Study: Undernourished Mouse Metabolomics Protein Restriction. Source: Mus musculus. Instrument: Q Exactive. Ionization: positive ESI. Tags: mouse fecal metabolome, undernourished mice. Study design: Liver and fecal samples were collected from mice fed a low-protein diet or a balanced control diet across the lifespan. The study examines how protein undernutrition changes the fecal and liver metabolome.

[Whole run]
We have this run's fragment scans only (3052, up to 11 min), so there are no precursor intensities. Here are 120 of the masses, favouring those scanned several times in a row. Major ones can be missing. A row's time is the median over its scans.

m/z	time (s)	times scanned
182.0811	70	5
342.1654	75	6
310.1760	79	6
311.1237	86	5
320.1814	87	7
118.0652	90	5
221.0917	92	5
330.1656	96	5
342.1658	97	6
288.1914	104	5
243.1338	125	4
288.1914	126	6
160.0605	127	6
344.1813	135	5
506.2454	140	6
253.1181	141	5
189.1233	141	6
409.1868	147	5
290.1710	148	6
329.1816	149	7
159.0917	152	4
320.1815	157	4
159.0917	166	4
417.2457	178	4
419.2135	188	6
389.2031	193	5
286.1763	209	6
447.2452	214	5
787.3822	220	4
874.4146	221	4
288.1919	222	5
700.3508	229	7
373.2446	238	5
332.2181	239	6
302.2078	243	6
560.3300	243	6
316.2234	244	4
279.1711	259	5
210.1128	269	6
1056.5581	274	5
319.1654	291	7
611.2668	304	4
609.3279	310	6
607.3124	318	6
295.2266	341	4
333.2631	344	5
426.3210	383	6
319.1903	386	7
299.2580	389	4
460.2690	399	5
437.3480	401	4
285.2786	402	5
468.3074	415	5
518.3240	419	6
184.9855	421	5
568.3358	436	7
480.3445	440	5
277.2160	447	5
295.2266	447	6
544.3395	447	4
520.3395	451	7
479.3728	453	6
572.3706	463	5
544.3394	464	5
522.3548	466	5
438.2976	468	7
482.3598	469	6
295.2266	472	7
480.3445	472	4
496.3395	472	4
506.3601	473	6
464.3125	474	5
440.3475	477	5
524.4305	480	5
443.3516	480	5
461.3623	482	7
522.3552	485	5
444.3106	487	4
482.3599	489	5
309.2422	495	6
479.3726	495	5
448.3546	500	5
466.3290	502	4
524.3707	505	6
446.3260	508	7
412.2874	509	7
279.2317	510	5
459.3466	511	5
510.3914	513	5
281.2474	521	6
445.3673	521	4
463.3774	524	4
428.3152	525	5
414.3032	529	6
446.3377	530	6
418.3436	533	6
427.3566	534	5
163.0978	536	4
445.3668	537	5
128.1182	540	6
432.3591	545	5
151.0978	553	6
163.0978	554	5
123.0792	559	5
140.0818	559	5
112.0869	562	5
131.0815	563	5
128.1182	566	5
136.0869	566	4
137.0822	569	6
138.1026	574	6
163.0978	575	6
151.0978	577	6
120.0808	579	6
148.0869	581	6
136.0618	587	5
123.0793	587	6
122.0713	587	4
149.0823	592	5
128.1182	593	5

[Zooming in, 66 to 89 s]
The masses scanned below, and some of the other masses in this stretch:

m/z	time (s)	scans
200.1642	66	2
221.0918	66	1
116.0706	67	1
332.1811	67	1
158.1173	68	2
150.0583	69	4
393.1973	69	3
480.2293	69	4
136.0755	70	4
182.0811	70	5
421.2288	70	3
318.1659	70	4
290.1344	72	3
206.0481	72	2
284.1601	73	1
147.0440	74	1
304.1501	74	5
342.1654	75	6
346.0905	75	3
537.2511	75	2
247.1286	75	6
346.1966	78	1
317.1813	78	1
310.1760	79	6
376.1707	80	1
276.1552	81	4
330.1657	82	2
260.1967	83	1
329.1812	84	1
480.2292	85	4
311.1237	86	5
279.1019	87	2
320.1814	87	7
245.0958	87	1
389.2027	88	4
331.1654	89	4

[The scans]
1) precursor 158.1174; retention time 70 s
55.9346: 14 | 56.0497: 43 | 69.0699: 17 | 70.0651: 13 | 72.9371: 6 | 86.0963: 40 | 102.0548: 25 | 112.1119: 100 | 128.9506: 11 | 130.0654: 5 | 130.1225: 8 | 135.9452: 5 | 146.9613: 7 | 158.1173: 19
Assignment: Likely formula C8H15NO2 ([M+H]+, ion C8H16NO2+).
Annotated peaks:
158.1173 precursor
130.1225 C7H16NO+
112.1119 C7H14N+
102.0548 C4H8NO2+
86.0963 C5H12N+
70.0651 C4H8N+
69.0699 C5H9+
56.0497 C3H6N+

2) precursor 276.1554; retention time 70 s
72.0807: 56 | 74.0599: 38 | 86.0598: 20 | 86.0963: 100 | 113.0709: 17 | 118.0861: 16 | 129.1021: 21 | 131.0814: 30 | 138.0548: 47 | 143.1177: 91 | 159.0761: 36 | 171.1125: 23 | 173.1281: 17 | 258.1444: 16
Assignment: Likely formula C11H21N3O5 ([M+H]+, ion C11H22N3O5+).
Chance of each structure for C11H21N3O5 [M+H]+:
Gly-Ile-Ser, CCC(C)C(NC(=O)CN)C(=O)NC(CO)C(=O)O 9%
Gly-Val-Thr, CC(C)C(NC(=O)CN)C(=O)NC(C(=O)O)C(C)O 3%
Gly-Leu-Ser, CC(C)CC(NC(=O)CN)C(=O)NC(CO)C(=O)O 3%
not listed 85%
Annotated peaks:
258.1444 C11H20N3O4+
173.1281 C8H17N2O2+
171.1125 C8H15N2O2+
159.0761 C6H11N2O3+
143.1177 C7H15N2O+
138.0548 C7H8NO2+
131.0814 C5H11N2O2+
129.1021 C6H13N2O+
118.0861 C5H12NO2+
113.0709 C5H9N2O+
86.0963 C5H12N+
86.0598 C4H8NO+
74.0599 C3H8NO+
72.0807 C4H10N+

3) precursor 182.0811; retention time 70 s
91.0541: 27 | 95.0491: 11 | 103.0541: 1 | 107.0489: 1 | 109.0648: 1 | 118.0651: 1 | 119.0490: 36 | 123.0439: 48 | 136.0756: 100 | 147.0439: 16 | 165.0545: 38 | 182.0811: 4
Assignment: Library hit: Tyrosine; C9H11NO3; [M+H]+; NC(Cc1ccc(O)cc1)C(=O)O.
Annotated peaks:
182.0811 precursor
165.0545 C9H9O3+
147.0439 C9H7O2+
136.0756 C8H10NO+
123.0439 C7H7O2+
119.0490 C8H7O+
118.0651 C8H8N+
109.0648 C7H9O+
107.0489 C7H7O+
103.0541 C8H7+
95.0491 C6H7O+
91.0541 C7H7+

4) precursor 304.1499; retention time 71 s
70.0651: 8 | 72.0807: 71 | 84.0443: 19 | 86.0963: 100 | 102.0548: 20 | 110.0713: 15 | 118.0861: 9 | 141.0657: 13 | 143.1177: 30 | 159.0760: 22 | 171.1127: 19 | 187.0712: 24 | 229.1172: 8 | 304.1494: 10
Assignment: Likely formula C12H21N3O6 ([M+H]+, ion C12H22N3O6+).
Chance of each structure for C12H21N3O6 [M+H]+:
Val-Ala-Asp, CC(NC(=O)C(N)C(C)C)C(=O)NC(CC(=O)O)C(=O)O 10%
Gly-Ile-Asp, CCC(C)C(NC(=O)CN)C(=O)NC(CC(=O)O)C(=O)O 4%
not listed 86%
Annotated peaks:
304.1494 precursor
229.1172 C10H17N2O4+
187.0712 C7H11N2O4+
171.1127 C8H15N2O2+
159.0760 C6H11N2O3+
143.1177 C7H15N2O+
141.0657 C6H9N2O2+
118.0861 C5H12NO2+
110.0713 C5H8N3+
102.0548 C4H8NO2+
86.0963 C5H12N+
84.0443 C4H6NO+
72.0807 C4H10N+
70.0651 C4H8N+

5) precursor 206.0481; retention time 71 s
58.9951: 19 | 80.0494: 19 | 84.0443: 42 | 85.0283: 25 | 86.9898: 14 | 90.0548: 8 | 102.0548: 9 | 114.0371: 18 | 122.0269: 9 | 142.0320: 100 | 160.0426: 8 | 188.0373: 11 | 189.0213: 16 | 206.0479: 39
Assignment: Likely formula C7H11NO4S ([M+H]+, ion C7H12NO4S+).
Chance of each structure for C7H11NO4S [M+H]+:
4-[[(1R)-1-carboxy-2-sulfanylethyl]amino]but-2-enoic acid, O=C(O)C=CCNC(CS)C(=O)O 17%
O=C(O)CCC1NC(C(=O)O)CS1 (in silico) 13%
4-[(2R)-2-amino-2-carboxyethyl]sulfanylbut-2-enoic acid, NC(CSCC=CC(=O)O)C(=O)O 4%
not listed 66%
Annotated peaks:
206.0479 precursor
189.0213 C7H9O4S+
188.0373 C7H10NO3S+
160.0426 C6H10NO2S+
142.0320 C6H8NOS+
122.0269 C3H8NO2S+
114.0371 C5H8NS+
102.0548 C4H8NO2+
90.0548 C3H8NO2+
86.9898 C3H3OS+
85.0283 C4H5O2+
84.0443 C4H6NO+
80.0494 C5H6N+
58.9951 C2H3S+

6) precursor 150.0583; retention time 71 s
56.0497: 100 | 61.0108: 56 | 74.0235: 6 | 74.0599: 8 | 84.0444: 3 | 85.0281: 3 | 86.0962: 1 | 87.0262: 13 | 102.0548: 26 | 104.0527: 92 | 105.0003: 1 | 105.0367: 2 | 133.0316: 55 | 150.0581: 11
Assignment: Putatively Methionine (C5H11NO2S, [M+H]+): CSCCC(N)C(=O)O.
Annotated peaks:
150.0581 precursor
133.0316 C5H9O2S+
105.0367 C4H9OS+
104.0527 C4H10NS+
102.0548 C4H8NO2+
87.0262 C4H7S+
85.0281 C4H5O2+
84.0444 C4H6NO+
74.0599 C3H8NO+
74.0235 C2H4NO2+
61.0108 C2H5S+
56.0497 C3H6N+

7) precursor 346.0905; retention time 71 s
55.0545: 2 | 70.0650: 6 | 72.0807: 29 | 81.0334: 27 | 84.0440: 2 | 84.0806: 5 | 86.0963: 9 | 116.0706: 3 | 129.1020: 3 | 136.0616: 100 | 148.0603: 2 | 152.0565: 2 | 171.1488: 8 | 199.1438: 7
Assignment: Tentatively COP(=O)(O)OCC1OC(n2cnc3c(N)ncnc32)CC1O or a related isomer (C11H16N5O6P, [M+H]+). Likely class: Purine nucleotides.
Chance of each structure for C11H16N5O6P [M+H]+:
COP(=O)(O)OCC1OC(n2cnc3c(N)ncnc32)CC1O 14%
COC1CC(n2cnc3c(N)ncnc32)OC1COP(=O)(O)O 13%
not listed 73%
Annotated peaks:
136.0616 C5H6N5+
86.0963 C5H12N+
84.0806 C5H10N+
81.0334 C5H5O+
72.0807 C4H10N+
70.0650 C4H8N+

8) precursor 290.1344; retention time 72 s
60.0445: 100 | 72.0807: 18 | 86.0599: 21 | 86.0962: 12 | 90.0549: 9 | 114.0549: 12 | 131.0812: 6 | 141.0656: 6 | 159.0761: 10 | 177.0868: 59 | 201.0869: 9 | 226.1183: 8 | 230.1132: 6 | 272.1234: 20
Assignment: Likely formula C11H19N3O6 ([M+H]+, ion C11H20N3O6+). Likely class: Polypeptides.
Chance of each structure for C11H19N3O6 [M+H]+:
CC(=O)NC(C)C(=O)NC(CO)C(=O)NC(C)C(=O)O (in silico) 22%
not listed 78%
Annotated peaks:
272.1234 C11H18N3O5+
230.1132 C9H16N3O4+
226.1183 C10H16N3O3+
201.0869 C8H13N2O4+
177.0868 C6H13N2O4+
159.0761 C6H11N2O3+
141.0656 C6H9N2O2+
131.0812 C5H11N2O2+
114.0549 C5H8NO2+
90.0549 C3H8NO2+
86.0962 C5H12N+
86.0599 C4H8NO+
72.0807 C4H10N+
60.0445 C2H6NO+

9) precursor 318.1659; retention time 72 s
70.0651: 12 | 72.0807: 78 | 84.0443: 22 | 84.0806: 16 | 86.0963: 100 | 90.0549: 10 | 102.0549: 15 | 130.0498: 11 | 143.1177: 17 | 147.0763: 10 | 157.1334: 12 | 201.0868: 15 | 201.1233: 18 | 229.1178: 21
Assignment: Likely formula C13H23N3O6 ([M+H]+, ion C13H24N3O6+).
Annotated peaks:
229.1178 C10H17N2O4+
201.1233 C9H17N2O3+
201.0868 C8H13N2O4+
157.1334 C8H17N2O+
147.0763 C5H11N2O3+
143.1177 C7H15N2O+
130.0498 C5H8NO3+
102.0549 C4H8NO2+
90.0549 C3H8NO2+
86.0963 C5H12N+
84.0806 C5H10N+
84.0443 C4H6NO+
72.0807 C4H10N+
70.0651 C4H8N+

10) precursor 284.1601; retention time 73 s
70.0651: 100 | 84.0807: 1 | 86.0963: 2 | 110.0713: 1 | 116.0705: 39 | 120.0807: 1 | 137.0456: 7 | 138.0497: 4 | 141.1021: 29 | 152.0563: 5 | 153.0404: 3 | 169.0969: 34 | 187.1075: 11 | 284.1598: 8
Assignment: Likely Pro-Ala-Pro, CC(NC(=O)C1CCCN1)C(=O)N1CCCC1C(=O)O or a close isomer (C13H21N3O4, [M+H]+).
Annotated peaks:
284.1598 precursor
187.1075 C8H15N2O3+
169.0969 C8H13N2O2+
141.1021 C7H13N2O+
116.0705 C5H10NO2+
70.0651 C4H8N+

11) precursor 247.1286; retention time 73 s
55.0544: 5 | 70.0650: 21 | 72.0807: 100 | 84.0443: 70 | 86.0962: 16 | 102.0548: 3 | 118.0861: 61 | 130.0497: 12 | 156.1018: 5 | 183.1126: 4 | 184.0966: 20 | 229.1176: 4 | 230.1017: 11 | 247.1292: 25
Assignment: Likely formula C10H18N2O5 ([M+H]+, ion C10H19N2O5+).
Chance of each structure for C10H18N2O5 [M+H]+:
gamma-glutamylvaline, CC(C)C(NC(=O)CCC(N)C(=O)O)C(=O)O 47%
H-glu-val-oh, CC(C)C(NC(=O)C(N)CCC(=O)O)C(=O)O 6%
2-amino-5-[[(1S)-1-carboxybutyl]amino]-5-oxopentanoic acid, CCCC(NC(=O)CCC(N)C(=O)O)C(=O)O 5%
not listed 42%
Annotated peaks:
247.1292 precursor
230.1017 C10H16NO5+
229.1176 C10H17N2O4+
184.0966 C9H14NO3+
156.1018 C8H14NO2+
130.0497 C5H8NO3+
118.0861 C5H12NO2+
86.0962 C5H12N+
84.0443 C4H6NO+
72.0807 C4H10N+
70.0650 C4H8N+
55.0544 C4H7+

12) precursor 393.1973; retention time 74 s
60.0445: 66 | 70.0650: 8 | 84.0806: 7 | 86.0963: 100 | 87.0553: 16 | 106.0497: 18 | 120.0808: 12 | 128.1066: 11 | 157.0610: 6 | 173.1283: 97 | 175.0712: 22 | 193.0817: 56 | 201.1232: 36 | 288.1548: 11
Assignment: Likely formula C15H28N4O8 ([M+H]+, ion C15H29N4O8+).
Chance of each structure for C15H28N4O8 [M+H]+:
CCC(C)C(NC(=O)C(N)CO)C(=O)NC(CO)C(=O)NC(CO)C(=O)O (in silico) 13%
CC(C)CC(NC(=O)C(N)CO)C(=O)NC(CO)C(=O)NC(CO)C(=O)O (in silico) 3%
not listed 84%
Annotated peaks:
288.1548 C12H22N3O5+
201.1232 C9H17N2O3+
193.0817 C6H13N2O5+
175.0712 C6H11N2O4+
173.1283 C8H17N2O2+
157.0610 C6H9N2O3+
128.1066 C7H14NO+
120.0808 C8H10N+
106.0497 C3H8NO3+
87.0553 C3H7N2O+
86.0963 C5H12N+
84.0806 C5H10N+
70.0650 C4H8N+
60.0445 C2H6NO+

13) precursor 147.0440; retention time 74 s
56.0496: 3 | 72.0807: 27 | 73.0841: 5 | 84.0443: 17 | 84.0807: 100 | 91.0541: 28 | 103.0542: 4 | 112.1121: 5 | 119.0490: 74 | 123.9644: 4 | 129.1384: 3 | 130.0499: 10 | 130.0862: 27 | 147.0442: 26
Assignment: Mass differences fit CO to 119.0490. Small ions: 91.0541 C7H7+, 84.0807 C5H10N+, 84.0443 C4H6NO+, 72.0807 C4H10N+. Commonly read as 91.0541 (benzyl or tropylium), 84.0807 (lysine or pipecolate immonium), 84.0443 (glutamate or glutamine fragment), though other structures fit.

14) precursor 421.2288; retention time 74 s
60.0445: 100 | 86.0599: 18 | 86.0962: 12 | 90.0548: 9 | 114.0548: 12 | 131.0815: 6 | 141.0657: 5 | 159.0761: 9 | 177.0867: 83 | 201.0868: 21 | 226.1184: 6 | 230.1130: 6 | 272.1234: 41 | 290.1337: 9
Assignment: Small ions: 159.0761 C6H11N2O3+, 131.0815 C5H11N2O2+, 114.0548 C5H8NO2+, 90.0548 C3H8NO2+, 86.0962 C5H12N+, 86.0599 C4H8NO+, 60.0445 C2H6NO+. Candidate ion formulas, none certain: C17H33N4O8+, score 0.42.

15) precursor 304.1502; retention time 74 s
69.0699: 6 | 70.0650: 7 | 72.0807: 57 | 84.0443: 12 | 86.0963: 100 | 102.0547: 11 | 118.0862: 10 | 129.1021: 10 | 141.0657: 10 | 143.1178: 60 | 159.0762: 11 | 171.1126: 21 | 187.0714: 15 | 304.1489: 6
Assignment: Likely formula C12H21N3O6 ([M+H]+, ion C12H22N3O6+).
Chance of each structure for C12H21N3O6 [M+H]+:
Val-Ala-Asp, CC(NC(=O)C(N)C(C)C)C(=O)NC(CC(=O)O)C(=O)O 10%
Gly-Ile-Asp, CCC(C)C(NC(=O)CN)C(=O)NC(CC(=O)O)C(=O)O 4%
not listed 86%
Annotated peaks:
304.1489 precursor
187.0714 C7H11N2O4+
171.1126 C8H15N2O2+
159.0762 C6H11N2O3+
143.1178 C7H15N2O+
141.0657 C6H9N2O2+
129.1021 C6H13N2O+
118.0862 C5H12NO2+
102.0547 C4H8NO2+
86.0963 C5H12N+
84.0443 C4H6NO+
72.0807 C4H10N+
70.0650 C4H8N+
69.0699 C5H9+

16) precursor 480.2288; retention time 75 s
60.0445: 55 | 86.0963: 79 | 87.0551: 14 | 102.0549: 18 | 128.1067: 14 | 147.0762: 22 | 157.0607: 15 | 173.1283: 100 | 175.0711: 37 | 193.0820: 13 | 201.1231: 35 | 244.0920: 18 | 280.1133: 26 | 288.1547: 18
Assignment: Likely formula C18H33N5O10 ([M+H]+, ion C18H34N5O10+). Likely class: Polypeptides.
Chance of each structure for C18H33N5O10 [M+H]+:
CC(C)CC(NC(=O)C(N)CO)C(=O)NC(CO)C(=O)NC(CO)C(=O)NC(CO)C(=O)O 19%
CCC(C)C(NC(=O)C(N)CO)C(=O)NC(CO)C(=O)NC(CO)C(=O)NC(CO)C(=O)O (in silico) 4%
not listed 77%
Annotated peaks:
288.1547 C12H22N3O5+
280.1133 C9H18N3O7+
244.0920 C9H14N3O5+
201.1231 C9H17N2O3+
193.0820 C6H13N2O5+
175.0711 C6H11N2O4+
173.1283 C8H17N2O2+
157.0607 C6H9N2O3+
147.0762 C5H11N2O3+
128.1067 C7H14NO+
102.0549 C4H8NO2+
87.0551 C3H7N2O+
86.0963 C5H12N+
60.0445 C2H6NO+

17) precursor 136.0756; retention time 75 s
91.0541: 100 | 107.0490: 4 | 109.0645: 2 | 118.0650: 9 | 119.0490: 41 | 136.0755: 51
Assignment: Composition C8H10NO+; not identified further. May be an in-source fragment.
Annotated peaks:
136.0755 precursor
119.0490 C8H7O+
118.0650 C8H8N+
107.0490 C7H7O+
91.0541 C7H7+

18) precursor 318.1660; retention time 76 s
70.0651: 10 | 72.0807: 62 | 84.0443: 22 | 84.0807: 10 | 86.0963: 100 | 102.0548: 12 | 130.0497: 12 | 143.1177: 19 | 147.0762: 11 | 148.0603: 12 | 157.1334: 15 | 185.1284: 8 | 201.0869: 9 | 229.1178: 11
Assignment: Likely formula C13H23N3O6 ([M+H]+, ion C13H24N3O6+).
Annotated peaks:
229.1178 C10H17N2O4+
201.0869 C8H13N2O4+
185.1284 C9H17N2O2+
157.1334 C8H17N2O+
148.0603 C5H10NO4+
147.0762 C5H11N2O3+
143.1177 C7H15N2O+
130.0497 C5H8NO3+
102.0548 C4H8NO2+
86.0963 C5H12N+
84.0807 C5H10N+
84.0443 C4H6NO+
72.0807 C4H10N+
70.0651 C4H8N+

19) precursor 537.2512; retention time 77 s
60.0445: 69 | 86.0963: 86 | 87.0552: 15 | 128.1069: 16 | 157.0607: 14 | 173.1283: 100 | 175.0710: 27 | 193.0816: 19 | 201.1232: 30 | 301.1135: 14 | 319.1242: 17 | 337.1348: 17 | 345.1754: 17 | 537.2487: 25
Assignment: Likely formula C20H36N6O11 ([M+H]+, ion C20H37N6O11+). Likely class: Polypeptides.
Chance of each structure for C20H36N6O11 [M+H]+:
CCC(C)C(NC(=O)C(N)CO)C(=O)NCC(=O)NC(CO)C(=O)NC(CO)C(=O)NC(CO)C(=O)O (in silico) 10%
not listed 90%
Annotated peaks:
537.2487 precursor
337.1348 C11H21N4O8+
201.1232 C9H17N2O3+
193.0816 C6H13N2O5+
175.0710 C6H11N2O4+
173.1283 C8H17N2O2+
157.0607 C6H9N2O3+
128.1069 C7H14NO+
87.0552 C3H7N2O+
86.0963 C5H12N+
60.0445 C2H6NO+

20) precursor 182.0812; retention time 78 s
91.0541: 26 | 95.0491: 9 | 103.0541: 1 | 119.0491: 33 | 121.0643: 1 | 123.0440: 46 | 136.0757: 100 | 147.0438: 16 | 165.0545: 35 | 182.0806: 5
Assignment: Composition C9H12NO3+; not identified further. Likely class: Carboxylic acids and derivatives.
Annotated peaks:
182.0806 precursor
165.0545 C9H9O3+
147.0438 C9H7O2+
136.0757 C8H10NO+
123.0440 C7H7O2+
119.0491 C8H7O+
95.0491 C6H7O+
91.0541 C7H7+

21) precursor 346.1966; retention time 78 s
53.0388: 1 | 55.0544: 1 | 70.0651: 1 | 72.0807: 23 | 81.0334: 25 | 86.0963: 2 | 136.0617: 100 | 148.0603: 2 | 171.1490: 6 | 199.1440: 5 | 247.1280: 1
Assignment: Tentative composition C15H28N3O6+. A better scan would help confirm this.

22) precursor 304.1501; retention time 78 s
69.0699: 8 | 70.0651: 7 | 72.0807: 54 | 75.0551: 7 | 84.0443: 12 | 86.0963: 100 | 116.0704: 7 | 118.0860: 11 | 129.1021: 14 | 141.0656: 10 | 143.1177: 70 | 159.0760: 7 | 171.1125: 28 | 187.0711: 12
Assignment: Likely formula C12H21N3O6 ([M+H]+, ion C12H22N3O6+).
Chance of each structure for C12H21N3O6 [M+H]+:
Val-Ala-Asp, CC(NC(=O)C(N)C(C)C)C(=O)NC(CC(=O)O)C(=O)O 10%
Gly-Ile-Asp, CCC(C)C(NC(=O)CN)C(=O)NC(CC(=O)O)C(=O)O 4%
not listed 86%
Annotated peaks:
187.0711 C7H11N2O4+
171.1125 C8H15N2O2+
159.0760 C6H11N2O3+
143.1177 C7H15N2O+
141.0656 C6H9N2O2+
129.1021 C6H13N2O+
118.0860 C5H12NO2+
116.0704 C5H10NO2+
86.0963 C5H12N+
84.0443 C4H6NO+
75.0551 C2H7N2O+
72.0807 C4H10N+
70.0651 C4H8N+
69.0699 C5H9+

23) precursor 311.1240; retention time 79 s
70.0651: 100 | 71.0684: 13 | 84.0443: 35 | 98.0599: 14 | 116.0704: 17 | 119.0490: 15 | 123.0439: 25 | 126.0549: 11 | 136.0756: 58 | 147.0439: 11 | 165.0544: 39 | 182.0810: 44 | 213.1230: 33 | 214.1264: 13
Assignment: C14H18N2O6, seen as [M+H]+; assigned to Glutamyltyrosine, NC(CCC(=O)NC(Cc1ccc(O)cc1)C(=O)O)C(=O)O. Likely class: Carboxylic acids and derivatives.
Chance of each structure for C14H18N2O6 [M+H]+:
Glutamyltyrosine, NC(CCC(=O)NC(Cc1ccc(O)cc1)C(=O)O)C(=O)O 95%
not listed 5%
Annotated peaks:
213.1230 C10H17N2O3+
182.0810 C9H12NO3+ from *NC(Cc1ccc(O)cc1)C(=O)O
165.0544 C9H9O3+ from *C(Cc1ccc(O)cc1)C(=O)O
147.0439 C9H7O2+
136.0756 C8H10NO+ tyrosine immonium
126.0549 C6H8NO2+
123.0439 C7H7O2+
119.0490 C8H7O+
116.0704 C5H10NO2+
98.0599 C5H8NO+
84.0443 C4H6NO+
70.0651 C4H8N+

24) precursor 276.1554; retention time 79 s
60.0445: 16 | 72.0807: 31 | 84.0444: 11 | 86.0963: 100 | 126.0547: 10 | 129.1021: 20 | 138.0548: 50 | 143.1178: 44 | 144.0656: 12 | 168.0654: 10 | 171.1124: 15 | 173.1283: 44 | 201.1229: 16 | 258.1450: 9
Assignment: Likely formula C11H21N3O5 ([M+H]+, ion C11H22N3O5+).
Chance of each structure for C11H21N3O5 [M+H]+:
Gly-Ile-Ser, CCC(C)C(NC(=O)CN)C(=O)NC(CO)C(=O)O 9%
Gly-Val-Thr, CC(C)C(NC(=O)CN)C(=O)NC(C(=O)O)C(C)O 3%
Gly-Leu-Ser, CC(C)CC(NC(=O)CN)C(=O)NC(CO)C(=O)O 3%
not listed 85%
Annotated peaks:
258.1450 C11H20N3O4+
201.1229 C9H17N2O3+
173.1283 C8H17N2O2+
171.1124 C8H15N2O2+
168.0654 C8H10NO3+
144.0656 C6H10NO3+
143.1178 C7H15N2O+
138.0548 C7H8NO2+
129.1021 C6H13N2O+
126.0547 C6H8NO2+
86.0963 C5H12N+
84.0444 C4H6NO+
72.0807 C4H10N+
60.0445 C2H6NO+

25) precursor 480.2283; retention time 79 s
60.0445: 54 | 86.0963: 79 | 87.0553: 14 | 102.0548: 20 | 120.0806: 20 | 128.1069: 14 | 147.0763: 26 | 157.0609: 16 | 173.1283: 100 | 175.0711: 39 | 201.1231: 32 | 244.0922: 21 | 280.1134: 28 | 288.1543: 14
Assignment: Likely formula C18H33N5O10 ([M+H]+, ion C18H34N5O10+). Likely class: Polypeptides.
Chance of each structure for C18H33N5O10 [M+H]+:
CC(C)CC(NC(=O)C(N)CO)C(=O)NC(CO)C(=O)NC(CO)C(=O)NC(CO)C(=O)O 19%
CCC(C)C(NC(=O)C(N)CO)C(=O)NC(CO)C(=O)NC(CO)C(=O)NC(CO)C(=O)O (in silico) 4%
not listed 77%
Annotated peaks:
288.1543 C12H22N3O5+
280.1134 C9H18N3O7+
244.0922 C9H14N3O5+
201.1231 C9H17N2O3+
175.0711 C6H11N2O4+
173.1283 C8H17N2O2+
157.0609 C6H9N2O3+
147.0763 C5H11N2O3+
128.1069 C7H14NO+
120.0806 C8H10N+
102.0548 C4H8NO2+
87.0553 C3H7N2O+
86.0963 C5H12N+
60.0445 C2H6NO+

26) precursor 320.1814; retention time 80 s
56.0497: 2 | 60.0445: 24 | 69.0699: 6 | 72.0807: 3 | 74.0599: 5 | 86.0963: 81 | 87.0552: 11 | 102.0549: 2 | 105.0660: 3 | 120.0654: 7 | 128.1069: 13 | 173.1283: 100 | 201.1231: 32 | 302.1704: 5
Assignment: Likely formula C13H25N3O6 ([M+H]+, ion C13H26N3O6+).
Chance of each structure for C13H25N3O6 [M+H]+:
Ser-Ile-Thr, CCC(C)C(NC(=O)C(N)CO)C(=O)NC(C(=O)O)C(C)O 43%
Ser-Leu-Thr, CC(C)CC(NC(=O)C(N)CO)C(=O)NC(C(=O)O)C(C)O 7%
not listed 50%
Annotated peaks:
302.1704 C13H24N3O5+
201.1231 C9H17N2O3+
173.1283 C8H17N2O2+
128.1069 C7H14NO+
120.0654 C4H10NO3+
87.0552 C3H7N2O+
86.0963 C5H12N+
74.0599 C3H8NO+
69.0699 C5H9+
60.0445 C2H6NO+

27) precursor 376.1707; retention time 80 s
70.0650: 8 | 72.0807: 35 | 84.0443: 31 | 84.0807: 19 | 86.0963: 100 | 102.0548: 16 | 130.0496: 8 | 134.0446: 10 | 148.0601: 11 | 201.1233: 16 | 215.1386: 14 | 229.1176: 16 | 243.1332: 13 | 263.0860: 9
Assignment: Tentatively Ile-Glu-Asp, CCC(C)C(N)C(=O)NC(CCC(=O)O)C(=O)NC(CC(=O)O)C(=O)O or a related isomer (C15H25N3O8, [M+H]+).
Chance of each structure for C15H25N3O8 [M+H]+:
Ile-Glu-Asp, CCC(C)C(N)C(=O)NC(CCC(=O)O)C(=O)NC(CC(=O)O)C(=O)O 33%
Leu-Glu-Asp, CC(C)CC(N)C(=O)NC(CCC(=O)O)C(=O)NC(CC(=O)O)C(=O)O 5%
not listed 62%
Annotated peaks:
263.0860 C9H15N2O7+
243.1332 C11H19N2O4+
229.1176 C10H17N2O4+
215.1386 C10H19N2O3+
201.1233 C9H17N2O3+
148.0601 C5H10NO4+
134.0446 C4H8NO4+
130.0496 C5H8NO3+
102.0548 C4H8NO2+
86.0963 C5H12N+
84.0807 C5H10N+
84.0443 C4H6NO+
72.0807 C4H10N+
70.0650 C4H8N+

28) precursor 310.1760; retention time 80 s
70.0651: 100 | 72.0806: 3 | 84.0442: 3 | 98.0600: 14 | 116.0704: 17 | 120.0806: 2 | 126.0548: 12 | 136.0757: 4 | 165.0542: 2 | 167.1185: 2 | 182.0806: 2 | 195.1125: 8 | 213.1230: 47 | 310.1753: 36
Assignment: Likely Pro-Pro-Pro, O=C(O)C1CCCN1C(=O)C1CCCN1C(=O)C1CCCN1 or a close isomer (C15H23N3O4, [M+H]+). Likely class: Polypeptides.
Annotated peaks:
310.1753 precursor
213.1230 C10H17N2O3+
195.1125 C10H15N2O2+
136.0757 C8H10NO+
126.0548 C6H8NO2+
116.0704 C5H10NO2+
98.0600 C5H8NO+
70.0651 C4H8N+

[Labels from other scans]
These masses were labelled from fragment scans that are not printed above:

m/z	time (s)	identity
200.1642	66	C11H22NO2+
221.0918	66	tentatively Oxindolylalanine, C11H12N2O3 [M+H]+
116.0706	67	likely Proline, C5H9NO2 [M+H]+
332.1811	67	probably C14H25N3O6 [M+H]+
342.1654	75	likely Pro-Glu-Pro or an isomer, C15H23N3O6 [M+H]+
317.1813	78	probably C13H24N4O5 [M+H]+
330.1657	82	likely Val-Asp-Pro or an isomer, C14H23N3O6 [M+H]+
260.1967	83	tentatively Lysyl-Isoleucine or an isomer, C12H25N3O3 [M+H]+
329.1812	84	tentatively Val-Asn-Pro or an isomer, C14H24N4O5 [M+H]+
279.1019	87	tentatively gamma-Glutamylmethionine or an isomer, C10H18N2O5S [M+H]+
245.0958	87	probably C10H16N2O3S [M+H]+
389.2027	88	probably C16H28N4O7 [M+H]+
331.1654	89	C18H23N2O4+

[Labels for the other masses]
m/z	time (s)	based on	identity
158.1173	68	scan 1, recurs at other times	probably C8H15NO2 [M+H]+ (perhaps background, or a peak's tail)
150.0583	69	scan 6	putatively Methionine, C5H11NO2S [M+H]+
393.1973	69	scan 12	probably C15H28N4O8 [M+H]+
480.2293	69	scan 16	probably C18H33N5O10 [M+H]+
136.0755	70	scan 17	C8H10NO+
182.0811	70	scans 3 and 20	putatively Tyrosine, C9H11NO3 [M+H]+
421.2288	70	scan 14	unlabelled
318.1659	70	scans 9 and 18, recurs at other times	probably C13H23N3O6 [M+H]+ (perhaps background, or a peak's tail)
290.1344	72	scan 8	probably C11H19N3O6 [M+H]+
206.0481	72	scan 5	probably C7H11NO4S [M+H]+
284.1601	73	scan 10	likely Pro-Ala-Pro or an isomer, C13H21N3O4 [M+H]+
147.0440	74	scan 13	unlabelled
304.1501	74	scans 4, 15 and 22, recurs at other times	probably C12H21N3O6 [M+H]+ (perhaps background, or a peak's tail)
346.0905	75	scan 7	tentatively COP(=O)(O)OCC1OC(n2cnc3c(N)ncnc32)CC1O or an isomer, C11H16N5O6P [M+H]+
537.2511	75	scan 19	probably C20H36N6O11 [M+H]+
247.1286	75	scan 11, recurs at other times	probably C10H18N2O5 [M+H]+ (perhaps background, or a peak's tail)
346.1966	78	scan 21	tentatively C15H28N3O6+
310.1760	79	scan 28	likely Pro-Pro-Pro or an isomer, C15H23N3O4 [M+H]+
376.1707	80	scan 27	tentatively Ile-Glu-Asp or an isomer, C15H25N3O8 [M+H]+
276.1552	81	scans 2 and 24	probably C11H21N3O5 [M+H]+
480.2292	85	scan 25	probably C18H33N5O10 [M+H]+
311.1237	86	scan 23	Glutamyltyrosine, C14H18N2O6 [M+H]+
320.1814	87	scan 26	probably C13H25N3O6 [M+H]+